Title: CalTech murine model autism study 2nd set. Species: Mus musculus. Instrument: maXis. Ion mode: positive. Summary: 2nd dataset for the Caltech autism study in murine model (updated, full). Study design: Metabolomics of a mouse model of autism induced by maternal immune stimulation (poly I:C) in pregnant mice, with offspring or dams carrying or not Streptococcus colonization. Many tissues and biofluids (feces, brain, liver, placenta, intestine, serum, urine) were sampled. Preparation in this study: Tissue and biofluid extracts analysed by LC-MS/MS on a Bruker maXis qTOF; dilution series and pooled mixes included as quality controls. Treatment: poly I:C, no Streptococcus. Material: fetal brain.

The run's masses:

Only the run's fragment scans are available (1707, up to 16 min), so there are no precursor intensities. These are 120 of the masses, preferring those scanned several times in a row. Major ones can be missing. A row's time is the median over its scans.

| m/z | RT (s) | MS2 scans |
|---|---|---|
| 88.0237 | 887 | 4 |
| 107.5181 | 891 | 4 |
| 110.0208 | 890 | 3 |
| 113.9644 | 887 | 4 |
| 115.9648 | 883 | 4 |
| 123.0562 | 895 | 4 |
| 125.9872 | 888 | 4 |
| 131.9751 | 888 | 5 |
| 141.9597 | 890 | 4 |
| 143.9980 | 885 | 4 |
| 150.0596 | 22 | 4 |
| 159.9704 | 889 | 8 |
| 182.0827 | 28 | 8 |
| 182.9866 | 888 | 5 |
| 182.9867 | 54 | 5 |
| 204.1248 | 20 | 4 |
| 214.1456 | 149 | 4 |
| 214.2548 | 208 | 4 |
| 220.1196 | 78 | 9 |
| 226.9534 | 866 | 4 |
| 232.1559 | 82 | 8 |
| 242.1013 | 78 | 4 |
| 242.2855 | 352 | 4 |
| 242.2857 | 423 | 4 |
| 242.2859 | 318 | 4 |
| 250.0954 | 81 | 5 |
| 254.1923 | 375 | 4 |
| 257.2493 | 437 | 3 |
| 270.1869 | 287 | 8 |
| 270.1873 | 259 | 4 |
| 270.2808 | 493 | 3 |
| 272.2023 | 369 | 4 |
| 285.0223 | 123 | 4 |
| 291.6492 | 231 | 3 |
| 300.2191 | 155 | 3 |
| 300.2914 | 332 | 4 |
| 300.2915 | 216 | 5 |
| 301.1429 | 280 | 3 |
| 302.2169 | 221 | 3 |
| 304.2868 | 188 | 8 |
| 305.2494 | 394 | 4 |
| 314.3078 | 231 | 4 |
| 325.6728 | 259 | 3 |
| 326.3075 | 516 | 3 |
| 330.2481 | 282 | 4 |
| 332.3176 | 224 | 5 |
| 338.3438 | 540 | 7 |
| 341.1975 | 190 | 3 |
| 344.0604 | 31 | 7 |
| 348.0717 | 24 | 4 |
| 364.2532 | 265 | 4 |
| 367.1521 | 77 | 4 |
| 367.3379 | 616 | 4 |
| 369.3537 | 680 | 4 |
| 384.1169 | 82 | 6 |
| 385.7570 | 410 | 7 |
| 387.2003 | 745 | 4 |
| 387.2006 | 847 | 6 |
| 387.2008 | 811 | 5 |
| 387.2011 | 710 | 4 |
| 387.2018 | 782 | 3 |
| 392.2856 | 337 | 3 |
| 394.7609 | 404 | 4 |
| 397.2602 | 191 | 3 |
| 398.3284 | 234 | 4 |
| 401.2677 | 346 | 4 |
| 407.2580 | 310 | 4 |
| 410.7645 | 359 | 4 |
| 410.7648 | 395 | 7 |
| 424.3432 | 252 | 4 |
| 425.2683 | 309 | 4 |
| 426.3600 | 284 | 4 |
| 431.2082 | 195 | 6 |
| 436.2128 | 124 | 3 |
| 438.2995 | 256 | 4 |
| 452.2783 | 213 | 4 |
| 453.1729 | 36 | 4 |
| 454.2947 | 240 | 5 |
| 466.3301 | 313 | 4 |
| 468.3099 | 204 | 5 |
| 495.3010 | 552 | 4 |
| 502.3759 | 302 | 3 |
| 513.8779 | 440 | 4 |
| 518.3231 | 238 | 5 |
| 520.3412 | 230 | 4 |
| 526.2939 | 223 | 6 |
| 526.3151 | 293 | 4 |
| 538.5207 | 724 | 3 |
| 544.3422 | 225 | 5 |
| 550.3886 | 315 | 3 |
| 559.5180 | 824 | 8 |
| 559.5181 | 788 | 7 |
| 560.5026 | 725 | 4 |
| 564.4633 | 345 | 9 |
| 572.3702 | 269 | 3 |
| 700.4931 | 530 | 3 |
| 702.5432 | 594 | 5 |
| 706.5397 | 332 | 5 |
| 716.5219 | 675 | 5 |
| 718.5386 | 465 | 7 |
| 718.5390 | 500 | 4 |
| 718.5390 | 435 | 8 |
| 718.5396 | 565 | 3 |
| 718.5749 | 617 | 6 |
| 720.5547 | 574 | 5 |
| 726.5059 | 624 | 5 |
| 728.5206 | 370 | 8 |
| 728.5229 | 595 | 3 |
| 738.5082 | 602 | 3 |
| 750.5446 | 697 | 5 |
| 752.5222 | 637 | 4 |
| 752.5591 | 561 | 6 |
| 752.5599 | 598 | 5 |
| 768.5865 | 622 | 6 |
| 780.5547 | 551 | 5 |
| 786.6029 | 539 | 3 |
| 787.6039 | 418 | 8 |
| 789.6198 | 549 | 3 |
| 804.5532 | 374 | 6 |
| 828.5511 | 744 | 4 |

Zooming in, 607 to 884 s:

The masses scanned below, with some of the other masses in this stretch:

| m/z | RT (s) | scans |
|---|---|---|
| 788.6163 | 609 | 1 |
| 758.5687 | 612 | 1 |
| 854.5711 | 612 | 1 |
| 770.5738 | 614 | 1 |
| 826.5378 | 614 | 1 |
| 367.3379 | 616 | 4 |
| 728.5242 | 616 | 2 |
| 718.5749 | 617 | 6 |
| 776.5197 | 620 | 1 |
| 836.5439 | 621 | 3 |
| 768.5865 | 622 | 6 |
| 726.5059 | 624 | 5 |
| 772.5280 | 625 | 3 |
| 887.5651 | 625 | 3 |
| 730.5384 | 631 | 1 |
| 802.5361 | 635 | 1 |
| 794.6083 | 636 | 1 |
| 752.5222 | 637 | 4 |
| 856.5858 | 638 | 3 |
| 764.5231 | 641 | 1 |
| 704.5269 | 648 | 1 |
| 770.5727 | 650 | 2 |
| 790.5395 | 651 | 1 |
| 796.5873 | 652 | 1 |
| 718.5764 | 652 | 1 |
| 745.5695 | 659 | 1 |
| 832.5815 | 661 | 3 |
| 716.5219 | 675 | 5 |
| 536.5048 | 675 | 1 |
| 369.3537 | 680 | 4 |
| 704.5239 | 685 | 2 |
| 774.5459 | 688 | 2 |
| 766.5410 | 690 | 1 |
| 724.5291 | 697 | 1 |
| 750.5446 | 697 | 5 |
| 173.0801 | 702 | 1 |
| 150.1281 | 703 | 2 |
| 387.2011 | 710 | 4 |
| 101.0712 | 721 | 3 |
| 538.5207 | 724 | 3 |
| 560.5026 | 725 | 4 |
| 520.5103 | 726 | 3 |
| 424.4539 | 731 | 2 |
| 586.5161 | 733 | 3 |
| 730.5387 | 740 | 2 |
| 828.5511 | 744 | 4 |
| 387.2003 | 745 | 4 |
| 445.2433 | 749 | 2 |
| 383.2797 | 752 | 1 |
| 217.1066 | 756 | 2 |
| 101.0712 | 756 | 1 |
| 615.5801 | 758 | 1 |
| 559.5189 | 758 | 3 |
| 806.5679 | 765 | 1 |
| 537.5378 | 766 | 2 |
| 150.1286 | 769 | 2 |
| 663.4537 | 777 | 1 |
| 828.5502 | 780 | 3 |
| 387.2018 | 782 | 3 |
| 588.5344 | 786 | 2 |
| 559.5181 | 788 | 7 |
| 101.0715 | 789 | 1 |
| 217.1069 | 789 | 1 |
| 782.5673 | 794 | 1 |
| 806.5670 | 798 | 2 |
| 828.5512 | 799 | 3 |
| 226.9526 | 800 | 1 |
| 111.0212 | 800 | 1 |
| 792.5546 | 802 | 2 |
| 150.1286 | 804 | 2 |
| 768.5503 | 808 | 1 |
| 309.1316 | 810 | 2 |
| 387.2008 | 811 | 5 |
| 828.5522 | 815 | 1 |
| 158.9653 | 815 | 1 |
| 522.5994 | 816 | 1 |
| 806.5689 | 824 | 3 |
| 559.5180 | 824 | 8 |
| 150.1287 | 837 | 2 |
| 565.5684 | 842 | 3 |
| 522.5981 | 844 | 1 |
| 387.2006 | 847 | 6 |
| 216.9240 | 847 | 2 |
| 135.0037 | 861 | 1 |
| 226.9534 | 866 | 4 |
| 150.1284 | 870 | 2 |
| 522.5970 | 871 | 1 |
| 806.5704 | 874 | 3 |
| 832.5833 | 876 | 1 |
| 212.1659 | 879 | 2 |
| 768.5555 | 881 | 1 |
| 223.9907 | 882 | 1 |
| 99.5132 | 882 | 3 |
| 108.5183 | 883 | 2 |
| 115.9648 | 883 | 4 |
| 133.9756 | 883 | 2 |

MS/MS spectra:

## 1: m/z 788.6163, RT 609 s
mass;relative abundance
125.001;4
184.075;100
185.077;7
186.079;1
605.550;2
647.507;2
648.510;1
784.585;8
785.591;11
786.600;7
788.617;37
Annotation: phosphatidylcholine; PC 36:1; C44H86NO8P; [M+H]+. Sum composition; the individual chains are not resolved.
Annotated peaks:
184.075 C5H15NO4P+
788.617 precursor

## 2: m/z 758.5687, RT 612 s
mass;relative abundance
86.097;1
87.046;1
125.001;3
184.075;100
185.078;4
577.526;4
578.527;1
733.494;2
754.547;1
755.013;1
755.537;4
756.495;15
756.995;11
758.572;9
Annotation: Fragments are those of a phosphatidylcholine. Mass fits PC 34:2, C42H80NO8P, as [M+H]+.
Annotated peaks:
184.075 C5H15NO4P+
577.526 C37H69O4+
758.572 precursor

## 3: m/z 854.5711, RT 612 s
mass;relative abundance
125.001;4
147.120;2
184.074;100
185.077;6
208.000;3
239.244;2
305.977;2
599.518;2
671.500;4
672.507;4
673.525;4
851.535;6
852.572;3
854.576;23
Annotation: Lipid: PC 42:10 (C50H80NO8P, [M+H]+).
Annotated peaks:
184.074 C5H15NO4P+

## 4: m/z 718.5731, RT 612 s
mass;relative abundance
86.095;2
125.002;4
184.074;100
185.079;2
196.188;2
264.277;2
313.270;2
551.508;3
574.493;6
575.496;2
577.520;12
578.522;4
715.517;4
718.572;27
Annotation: Lipid: PC O-32:1 (C40H80NO7P, [M+H]+). Sum composition; the individual chains are not resolved.
Annotated peaks:
125.002 C2H6O4P+
184.074 C5H15NO4P+
577.520 C37H69O4+
718.572 precursor

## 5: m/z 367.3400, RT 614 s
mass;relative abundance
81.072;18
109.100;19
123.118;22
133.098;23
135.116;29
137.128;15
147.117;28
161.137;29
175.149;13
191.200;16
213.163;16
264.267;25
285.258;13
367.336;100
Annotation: Best ion formula, uncertain: C27H43+. This scan alone may not settle the call.

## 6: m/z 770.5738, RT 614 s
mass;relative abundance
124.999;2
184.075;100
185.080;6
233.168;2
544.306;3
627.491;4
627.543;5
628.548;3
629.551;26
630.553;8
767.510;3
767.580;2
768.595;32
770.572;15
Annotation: The ion is C43H81NO8P+. Confidence 1.00. Class: Glycerophospholipids.
Annotated peaks:
627.543 C41H71O4+
629.551 C41H73O4+
770.572 precursor

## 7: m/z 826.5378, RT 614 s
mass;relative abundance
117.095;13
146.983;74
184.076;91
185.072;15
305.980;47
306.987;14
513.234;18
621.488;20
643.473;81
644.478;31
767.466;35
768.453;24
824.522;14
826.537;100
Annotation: Tentatively the lipid PC 40:9;O (C48H78NO9P, [M+H-H2O]+). Confidence 0.56.
Annotated peaks:
184.076 C12H10NO+
767.466 C45H68O8P+
826.537 precursor

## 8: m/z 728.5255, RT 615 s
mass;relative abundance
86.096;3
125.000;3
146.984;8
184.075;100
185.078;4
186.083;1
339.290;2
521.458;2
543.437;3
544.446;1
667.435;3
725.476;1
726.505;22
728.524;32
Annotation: C40H75NO8P+; most likely C40H74NO8P as [M+H]+. No structure assigned. Confidence 0.89. Class: Glycerophospholipids.
Annotated peaks:
146.984 C4H4O4P+
728.524 precursor

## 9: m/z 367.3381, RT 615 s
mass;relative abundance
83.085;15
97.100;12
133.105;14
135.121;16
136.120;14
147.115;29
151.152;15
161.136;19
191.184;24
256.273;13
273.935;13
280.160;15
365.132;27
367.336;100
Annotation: Best ion formula, uncertain: C27H43+. This scan alone may not settle the call. Some main peaks are unassigned, so the spectrum may be mixed.

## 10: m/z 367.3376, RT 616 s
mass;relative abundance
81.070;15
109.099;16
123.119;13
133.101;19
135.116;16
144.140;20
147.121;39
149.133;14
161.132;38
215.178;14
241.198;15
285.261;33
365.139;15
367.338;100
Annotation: Best ion formula, uncertain: C27H43+.

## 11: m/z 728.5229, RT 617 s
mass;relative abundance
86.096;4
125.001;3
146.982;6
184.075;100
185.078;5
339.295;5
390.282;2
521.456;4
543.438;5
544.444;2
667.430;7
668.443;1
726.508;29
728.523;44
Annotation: C40H75NO8P+; most likely C40H74NO8P as [M+H]+. No structure assigned. Confidence 0.87. Class: Glycerophospholipids.
Annotated peaks:
184.075 C5H15NO4P+
728.523 precursor

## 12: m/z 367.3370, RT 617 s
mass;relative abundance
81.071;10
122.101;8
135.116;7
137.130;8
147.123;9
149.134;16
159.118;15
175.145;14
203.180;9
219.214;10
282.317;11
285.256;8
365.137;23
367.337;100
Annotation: Best ion formula, uncertain: C27H43+.

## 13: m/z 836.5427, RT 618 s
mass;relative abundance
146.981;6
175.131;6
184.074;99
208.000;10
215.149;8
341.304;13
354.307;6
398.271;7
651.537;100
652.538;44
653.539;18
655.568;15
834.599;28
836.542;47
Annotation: The ion is C46H79NO10P+.

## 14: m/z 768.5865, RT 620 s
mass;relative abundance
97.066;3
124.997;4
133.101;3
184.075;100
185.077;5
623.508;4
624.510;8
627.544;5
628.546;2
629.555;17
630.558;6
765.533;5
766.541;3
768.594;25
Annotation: C44H83NO7P+; most likely C44H82NO7P as [M+H]+. No structure assigned. Confidence 0.74. Class: Glycerophospholipids.
Annotated peaks:
184.075 C5H15NO4P+
624.510 C37H71NO4P+
627.544 C41H71O4+
629.555 C41H73O4+
768.594 precursor

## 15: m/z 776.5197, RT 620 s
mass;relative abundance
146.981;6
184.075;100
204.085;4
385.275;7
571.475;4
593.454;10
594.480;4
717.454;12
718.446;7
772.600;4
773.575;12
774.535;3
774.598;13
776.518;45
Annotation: C44H75NO8P+; most likely C44H74NO8P as [M+H]+. No structure assigned. Confidence 0.74.
Annotated peaks:
184.075 C5H15NO4P+
571.475 C37H63O4+
717.454 C41H66O8P+
718.446 C40H65NO8P+
776.518 precursor

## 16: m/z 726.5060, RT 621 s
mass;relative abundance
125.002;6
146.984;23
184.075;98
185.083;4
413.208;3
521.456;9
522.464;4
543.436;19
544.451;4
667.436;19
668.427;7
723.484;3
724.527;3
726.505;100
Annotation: Tentatively the lipid PC 32:4 (C40H72NO8P, [M+H]+). This scan alone may not settle the call. Confidence 0.63.
Annotated peaks:
146.984 C4H4O4P+
522.464 C29H65NO4P+
667.436 C37H64O8P+
668.427 C36H63NO8P+
726.505 precursor

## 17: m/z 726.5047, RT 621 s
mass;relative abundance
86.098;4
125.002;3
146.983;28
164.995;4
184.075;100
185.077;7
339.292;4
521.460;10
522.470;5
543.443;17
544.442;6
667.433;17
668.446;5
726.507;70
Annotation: Tentatively the lipid PC 32:4 (C40H72NO8P, [M+H]+). This scan alone may not settle the call. Confidence 0.67.
Annotated peaks:
339.292 C21H39O3+
521.460 C33H61O4+
543.443 C35H59O4+
544.442 C34H58NO4+
667.433 C37H64O8P+
726.507 precursor

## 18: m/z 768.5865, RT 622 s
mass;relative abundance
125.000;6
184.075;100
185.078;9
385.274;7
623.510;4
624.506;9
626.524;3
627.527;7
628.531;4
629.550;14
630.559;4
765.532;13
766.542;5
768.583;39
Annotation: Tentatively the lipid PC O-36:4 (C44H82NO7P, [M+H]+). Confidence 0.56.
Annotated peaks:
125.000 C2H6O4P+
630.559 C37H77NO4P+

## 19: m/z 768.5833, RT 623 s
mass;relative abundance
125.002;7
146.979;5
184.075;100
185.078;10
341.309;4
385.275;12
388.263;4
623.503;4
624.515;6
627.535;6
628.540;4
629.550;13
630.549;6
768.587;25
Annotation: Best ion formula, uncertain: C44H81NO7P+. What was isolated is the M+2 isotope of that ion. Confidence 0.54.

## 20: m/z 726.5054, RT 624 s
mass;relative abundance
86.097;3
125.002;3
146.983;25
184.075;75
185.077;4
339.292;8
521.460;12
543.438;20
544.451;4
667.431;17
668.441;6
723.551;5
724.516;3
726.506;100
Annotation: Tentatively the lipid PC 32:4 (C40H72NO8P, [M+H]+). This scan alone may not settle the call. Confidence 0.68.
Annotated peaks:
86.097 C5H12N+
339.292 C21H39O3+
521.460 C33H61O4+
726.506 precursor

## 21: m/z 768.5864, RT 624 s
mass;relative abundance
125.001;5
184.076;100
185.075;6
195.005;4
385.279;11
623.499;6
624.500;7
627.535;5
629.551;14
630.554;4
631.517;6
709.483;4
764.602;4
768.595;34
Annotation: Best ion formula, uncertain: C44H83NO7P+. Confidence 0.58.
Annotated peaks:
125.001 C2H6O4P+
195.005 C5H8O6P+
624.500 C33H71NO7P+
631.517 C43H67O3+
768.595 precursor

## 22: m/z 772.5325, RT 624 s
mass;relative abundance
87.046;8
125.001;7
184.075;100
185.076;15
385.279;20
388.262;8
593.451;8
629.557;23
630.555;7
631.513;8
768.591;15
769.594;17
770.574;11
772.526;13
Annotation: Best ion formula, uncertain: C45H75NO7P+. Confidence 0.82. Class: Glycerophospholipids.
Annotated peaks:
87.046 C4H7O2+
125.001 C2H6O4P+
184.075 C5H15NO4P+
629.557 C41H73O4+
631.513 C43H67O3+
772.526 precursor

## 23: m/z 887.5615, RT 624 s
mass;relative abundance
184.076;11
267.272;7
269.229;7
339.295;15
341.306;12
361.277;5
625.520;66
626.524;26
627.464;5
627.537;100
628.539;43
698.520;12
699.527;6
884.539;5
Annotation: Tentatively the lipid PI 38:4 (C47H83O13P, [M+H]+). Confidence 0.51.
Annotated peaks:
269.229 C20H29+
339.295 C21H39O3+
341.306 C21H41O3+
361.277 C23H37O3+
627.537 C41H71O4+

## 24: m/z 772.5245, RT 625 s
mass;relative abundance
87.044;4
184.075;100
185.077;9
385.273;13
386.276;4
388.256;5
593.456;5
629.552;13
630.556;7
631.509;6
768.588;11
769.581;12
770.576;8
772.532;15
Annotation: Best ion formula, uncertain: C45H75NO7P+. Confidence 0.82. Class: Glycerophospholipids.
Annotated peaks:
629.552 C41H73O4+
772.532 precursor

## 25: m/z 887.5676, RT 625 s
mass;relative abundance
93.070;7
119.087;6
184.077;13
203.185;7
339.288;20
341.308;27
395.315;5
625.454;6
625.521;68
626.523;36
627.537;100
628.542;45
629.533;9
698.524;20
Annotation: Tentatively the lipid PI 38:4 (C47H83O13P, [M+H]+). Confidence 0.50.
Annotated peaks:
93.070 C7H9+
119.087 C9H11+
341.308 C21H41O3+
395.315 C24H43O4+
627.537 C41H71O4+

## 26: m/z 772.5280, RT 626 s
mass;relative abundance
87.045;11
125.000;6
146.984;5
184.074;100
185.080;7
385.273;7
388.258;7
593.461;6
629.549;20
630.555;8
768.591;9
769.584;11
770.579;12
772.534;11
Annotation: Best ion formula, uncertain: C45H75NO7P+. Confidence 0.82. Class: Glycerophospholipids.
Annotated peaks:
87.045 C4H7O2+
125.000 C2H6O4P+
146.984 C4H4O4P+
184.074 C5H15NO4P+
772.534 precursor

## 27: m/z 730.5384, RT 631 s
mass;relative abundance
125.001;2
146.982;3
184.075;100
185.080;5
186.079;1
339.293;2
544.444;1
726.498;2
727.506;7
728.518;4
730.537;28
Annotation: C40H77NO8P+; most likely C40H76NO8P as [M+H]+. No structure assigned. Confidence 0.94. Class: Glycerophospholipids.
Annotated peaks:
184.075 C5H15NO4P+
730.537 precursor

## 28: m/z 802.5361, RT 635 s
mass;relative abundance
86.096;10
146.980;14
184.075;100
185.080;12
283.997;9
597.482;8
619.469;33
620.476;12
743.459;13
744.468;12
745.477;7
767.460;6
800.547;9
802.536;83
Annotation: The ion is C44H78NNaO8P+. Confidence 0.94. Class: Glycerophospholipids.
Annotated peaks:
86.096 C5H12N+
744.468 C40H68NNaO8P+
745.477 C41H71NaO8P+
802.536 precursor

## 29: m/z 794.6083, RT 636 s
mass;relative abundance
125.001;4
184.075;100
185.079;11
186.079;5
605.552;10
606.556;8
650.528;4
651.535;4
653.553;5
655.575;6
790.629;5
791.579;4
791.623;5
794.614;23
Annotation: Level 3: PC O-38:5 | C46H84NO7P | [M+H]+.
Annotated peaks:
125.001 C2H6O4P+
184.075 C5H15NO4P+
605.552 C39H73O4+
655.575 C43H75O4+
794.614 precursor

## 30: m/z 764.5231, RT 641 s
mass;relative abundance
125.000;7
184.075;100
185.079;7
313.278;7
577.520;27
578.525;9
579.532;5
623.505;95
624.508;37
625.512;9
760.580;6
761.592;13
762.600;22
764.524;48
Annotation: The ion is C43H75NO8P+. Confidence 0.99. Class: Glycerophospholipids.
Annotated peaks:
125.000 C2H6O4P+
184.075 C5H15NO4P+
577.520 C37H69O4+
764.524 precursor

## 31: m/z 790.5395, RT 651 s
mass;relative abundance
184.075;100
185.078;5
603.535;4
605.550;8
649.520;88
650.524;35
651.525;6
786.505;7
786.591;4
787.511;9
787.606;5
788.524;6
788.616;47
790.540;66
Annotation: The ion is C45H77NO8P+. Confidence 1.00. Class: Glycerophospholipids.
Annotated peaks:
184.075 C5H15NO4P+
790.540 precursor

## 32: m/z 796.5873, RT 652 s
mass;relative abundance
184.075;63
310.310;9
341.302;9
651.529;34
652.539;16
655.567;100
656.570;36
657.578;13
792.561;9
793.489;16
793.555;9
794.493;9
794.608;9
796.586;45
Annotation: The ion is C45H83NO8P+. Confidence 0.99. Class: Glycerophospholipids.
Annotated peaks:
184.075 C5H15NO4P+
310.310 C20H40NO+
655.567 C43H75O4+
796.586 precursor

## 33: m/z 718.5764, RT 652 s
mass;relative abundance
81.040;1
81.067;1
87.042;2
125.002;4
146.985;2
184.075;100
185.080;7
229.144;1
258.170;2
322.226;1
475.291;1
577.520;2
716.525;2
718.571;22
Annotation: C40H81NO7P+; most likely C40H80NO7P as [M+H]+. No structure assigned. Confidence 0.97. Class: Glycerophospholipids.
Annotated peaks:
184.075 C5H15NO4P+
718.571 precursor

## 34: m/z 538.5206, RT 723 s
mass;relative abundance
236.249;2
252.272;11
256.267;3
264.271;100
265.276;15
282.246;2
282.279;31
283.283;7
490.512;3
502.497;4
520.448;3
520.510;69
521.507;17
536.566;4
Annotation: ceramide; Cer 18:1;O2/16:0; C34H67NO3; [M+H]+.
Annotated peaks:
252.272 C17H34N+
264.271 C18H34N+
282.279 C18H36NO+
502.497 C34H64NO+
520.510 C34H66NO2+

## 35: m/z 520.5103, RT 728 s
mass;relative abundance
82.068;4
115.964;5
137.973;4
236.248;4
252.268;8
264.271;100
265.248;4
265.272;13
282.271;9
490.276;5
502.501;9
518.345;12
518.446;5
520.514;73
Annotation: Appears at about the same time as scan 34, and together they fit one molecule, C34H67NO3, as [M+H]+ there and [M+H-H2O]+ here. So this ion is probably C34H66NO2+.
Annotated peaks:
252.268 C17H34N+
264.271 C18H34N+
502.501 C34H64NO+
520.514 precursor

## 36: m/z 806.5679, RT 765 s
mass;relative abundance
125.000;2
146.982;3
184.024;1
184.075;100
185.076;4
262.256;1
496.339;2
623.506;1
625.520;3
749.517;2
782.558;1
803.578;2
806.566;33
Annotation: C46H81NO8P+; most likely C46H80NO8P as [M+H]+. No structure assigned. Confidence 0.93. Class: Glycerophospholipids.
Annotated peaks:
184.075 C5H15NO4P+
806.566 precursor

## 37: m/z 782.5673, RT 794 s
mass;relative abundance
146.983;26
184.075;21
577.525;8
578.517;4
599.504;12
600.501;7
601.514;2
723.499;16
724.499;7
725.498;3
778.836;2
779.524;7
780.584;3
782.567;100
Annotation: C42H82NNaO8P+; most likely C42H82NO8P as [M+Na]+. No structure assigned. Confidence 0.93. Class: Glycerophospholipids.
Annotated peaks:
146.983 C2H5NaO4P+
600.501 C36H67NNaO4+
723.499 C39H73NaO8P+
724.499 C38H72NNaO8P+
782.567 precursor

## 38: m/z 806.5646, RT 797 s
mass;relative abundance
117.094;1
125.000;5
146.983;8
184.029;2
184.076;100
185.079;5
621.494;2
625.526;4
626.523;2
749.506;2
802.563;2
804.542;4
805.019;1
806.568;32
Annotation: Likely the lipid PC 38:6 (C46H80NO8P, [M+H]+). This scan alone may not settle the call. Confidence 0.79.
Annotated peaks:
125.000 C2H6O4P+
806.568 precursor

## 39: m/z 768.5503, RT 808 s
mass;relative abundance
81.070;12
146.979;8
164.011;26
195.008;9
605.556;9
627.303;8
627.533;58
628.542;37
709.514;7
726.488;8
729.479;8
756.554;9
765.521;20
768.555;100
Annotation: Tentatively the lipid PE 38:4 (C43H78NO8P, [M+H]+). Confidence 0.58.
Annotated peaks:
81.070 C6H9+
164.011 C4H7NO4P+
605.556 C39H73O4+
628.542 C37H75NO4P+
768.555 precursor

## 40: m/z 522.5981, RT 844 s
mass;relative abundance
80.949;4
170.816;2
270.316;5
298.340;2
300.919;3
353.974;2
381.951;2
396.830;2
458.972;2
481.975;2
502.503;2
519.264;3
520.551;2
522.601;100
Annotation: Best ion formula, uncertain: C36H76N+.

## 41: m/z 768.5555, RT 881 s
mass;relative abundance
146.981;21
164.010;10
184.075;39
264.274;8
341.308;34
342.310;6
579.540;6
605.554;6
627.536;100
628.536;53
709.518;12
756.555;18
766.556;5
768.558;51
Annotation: The ion is C43H79NO8P+. Confidence 0.94. Class: Glycerophospholipids.
Annotated peaks:
184.075 C5H15NO4P+
341.308 C21H41O3+
579.540 C37H71O4+
605.554 C39H73O4+
627.536 C41H71O4+
628.536 C40H70NO4+
709.518 C41H74O7P+

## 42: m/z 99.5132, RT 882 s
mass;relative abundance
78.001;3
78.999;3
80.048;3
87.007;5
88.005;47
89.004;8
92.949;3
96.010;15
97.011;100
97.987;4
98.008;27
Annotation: No confident match or formula.

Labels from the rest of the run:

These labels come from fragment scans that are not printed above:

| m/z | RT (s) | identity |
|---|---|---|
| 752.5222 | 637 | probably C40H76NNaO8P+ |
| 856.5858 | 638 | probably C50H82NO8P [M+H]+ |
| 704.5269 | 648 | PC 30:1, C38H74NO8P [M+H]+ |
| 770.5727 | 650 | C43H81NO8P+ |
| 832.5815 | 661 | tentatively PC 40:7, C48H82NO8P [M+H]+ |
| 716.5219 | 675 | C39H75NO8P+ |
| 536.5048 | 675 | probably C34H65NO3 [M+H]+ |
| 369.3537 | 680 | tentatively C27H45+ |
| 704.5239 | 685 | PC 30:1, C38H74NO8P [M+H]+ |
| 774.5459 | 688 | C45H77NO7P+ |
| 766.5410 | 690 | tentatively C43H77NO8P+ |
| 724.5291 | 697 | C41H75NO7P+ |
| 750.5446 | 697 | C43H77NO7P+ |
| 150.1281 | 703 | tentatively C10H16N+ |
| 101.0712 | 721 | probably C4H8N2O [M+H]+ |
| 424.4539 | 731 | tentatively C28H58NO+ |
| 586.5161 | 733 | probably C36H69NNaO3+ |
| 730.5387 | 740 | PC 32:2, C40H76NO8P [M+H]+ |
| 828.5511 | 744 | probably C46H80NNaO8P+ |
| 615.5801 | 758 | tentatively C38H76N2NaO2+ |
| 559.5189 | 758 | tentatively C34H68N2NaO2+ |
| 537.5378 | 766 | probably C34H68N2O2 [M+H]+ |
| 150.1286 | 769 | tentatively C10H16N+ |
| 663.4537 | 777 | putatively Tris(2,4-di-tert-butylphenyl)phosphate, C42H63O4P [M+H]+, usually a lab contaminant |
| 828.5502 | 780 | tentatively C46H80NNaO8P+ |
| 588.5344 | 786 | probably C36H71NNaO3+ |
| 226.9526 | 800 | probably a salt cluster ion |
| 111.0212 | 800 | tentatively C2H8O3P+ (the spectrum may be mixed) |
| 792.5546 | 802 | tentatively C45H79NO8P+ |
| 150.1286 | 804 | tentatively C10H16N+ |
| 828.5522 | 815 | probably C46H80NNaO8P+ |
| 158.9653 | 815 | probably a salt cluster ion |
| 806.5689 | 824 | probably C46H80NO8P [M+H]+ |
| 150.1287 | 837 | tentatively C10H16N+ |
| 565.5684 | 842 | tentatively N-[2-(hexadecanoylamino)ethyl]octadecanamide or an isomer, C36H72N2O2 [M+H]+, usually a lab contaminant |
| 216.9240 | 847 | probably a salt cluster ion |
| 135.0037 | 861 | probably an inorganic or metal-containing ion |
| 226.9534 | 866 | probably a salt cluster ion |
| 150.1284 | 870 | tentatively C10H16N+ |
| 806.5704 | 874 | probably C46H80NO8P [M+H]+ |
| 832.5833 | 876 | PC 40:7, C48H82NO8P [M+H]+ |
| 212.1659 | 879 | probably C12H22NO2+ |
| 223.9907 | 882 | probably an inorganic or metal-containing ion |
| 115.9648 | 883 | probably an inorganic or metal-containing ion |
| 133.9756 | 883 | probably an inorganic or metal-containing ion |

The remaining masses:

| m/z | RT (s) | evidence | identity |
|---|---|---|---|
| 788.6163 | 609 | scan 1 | PC 36:1, C44H86NO8P [M+H]+ |
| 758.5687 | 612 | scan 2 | PC 34:2, C42H80NO8P [M+H]+ |
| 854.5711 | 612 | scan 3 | PC 42:10, C50H80NO8P [M+H]+ |
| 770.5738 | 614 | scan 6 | C43H81NO8P+ |
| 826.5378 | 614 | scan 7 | tentatively PC 40:9;O, C48H78NO9P [M+H-H2O]+ |
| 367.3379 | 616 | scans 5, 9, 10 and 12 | tentatively C27H43+ |
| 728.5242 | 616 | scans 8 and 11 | probably C40H74NO8P [M+H]+ |
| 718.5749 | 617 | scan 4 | PC O-32:1, C40H80NO7P [M+H]+ |
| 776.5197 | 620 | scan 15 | probably C44H74NO8P [M+H]+ |
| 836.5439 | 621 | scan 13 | probably C46H79NO10P+ |
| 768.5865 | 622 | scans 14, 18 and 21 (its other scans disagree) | tentatively PC O-36:4, C44H82NO7P [M+H]+ |
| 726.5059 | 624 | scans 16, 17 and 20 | tentatively PC 32:4, C40H72NO8P [M+H]+ |
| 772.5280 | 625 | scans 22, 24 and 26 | tentatively C45H75NO7P+ |
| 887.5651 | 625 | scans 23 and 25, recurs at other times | tentatively PI 38:4, C47H83O13P [M+H]+ (perhaps background, or a peak's tail) |
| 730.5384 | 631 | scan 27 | probably C40H76NO8P [M+H]+ |
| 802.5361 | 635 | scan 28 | C44H78NNaO8P+ |
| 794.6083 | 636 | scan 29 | PC O-38:5, C46H84NO7P [M+H]+ |
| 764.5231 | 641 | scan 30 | C43H75NO8P+ |
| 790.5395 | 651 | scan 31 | C45H77NO8P+ |
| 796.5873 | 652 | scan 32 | C45H83NO8P+ |
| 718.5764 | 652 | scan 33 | probably C40H80NO7P [M+H]+ |
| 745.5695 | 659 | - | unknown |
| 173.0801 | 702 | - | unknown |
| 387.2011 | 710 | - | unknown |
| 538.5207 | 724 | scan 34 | Cer 18:1;O2/16:0, C34H67NO3 [M+H]+ |
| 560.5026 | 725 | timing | probably [M+Na]+ of the molecule that gives 538.5207 (Cer 18:1;O2/16:0) |
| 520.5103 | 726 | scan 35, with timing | probably [M+H-H2O]+ of the molecule that gives 538.5207 (Cer 18:1;O2/16:0) |
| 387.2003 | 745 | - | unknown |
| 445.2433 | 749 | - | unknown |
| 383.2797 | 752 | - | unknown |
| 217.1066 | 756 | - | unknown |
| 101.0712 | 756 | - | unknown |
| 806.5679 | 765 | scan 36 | probably C46H80NO8P [M+H]+ |
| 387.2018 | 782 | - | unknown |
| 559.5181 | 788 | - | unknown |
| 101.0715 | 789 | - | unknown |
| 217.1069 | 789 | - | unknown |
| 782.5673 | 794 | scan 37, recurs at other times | probably C42H82NO8P [M+Na]+ (perhaps background, or a peak's tail) |
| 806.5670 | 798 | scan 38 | likely PC 38:6, C46H80NO8P [M+H]+ |
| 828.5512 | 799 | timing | probably [M+Na]+ of the molecule that gives 806.5670 (likely PC 38:6) |
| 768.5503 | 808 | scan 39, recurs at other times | tentatively PE 38:4, C43H78NO8P [M+H]+ (perhaps background, or a peak's tail) |
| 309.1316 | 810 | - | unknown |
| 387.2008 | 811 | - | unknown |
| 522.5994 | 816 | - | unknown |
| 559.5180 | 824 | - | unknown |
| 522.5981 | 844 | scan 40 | tentatively C36H76N+ |
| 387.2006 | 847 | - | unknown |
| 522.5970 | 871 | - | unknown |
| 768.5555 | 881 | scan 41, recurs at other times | C43H79NO8P+ (perhaps background, or a peak's tail) |
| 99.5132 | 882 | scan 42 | unknown |
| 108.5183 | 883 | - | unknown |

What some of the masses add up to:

- At 724 s, 3 masses probably come from one molecule, Cer 18:1;O2/16:0 (C34H67NO3): 538.5207 [M+H]+, 560.5026 [M+Na]+ and 520.5103 [M+H-H2O]+.
- At 798 s, 2 masses probably come from one molecule, likely PC 38:6 (C46H80NO8P): 806.5670 [M+H]+ and 828.5512 [M+Na]+.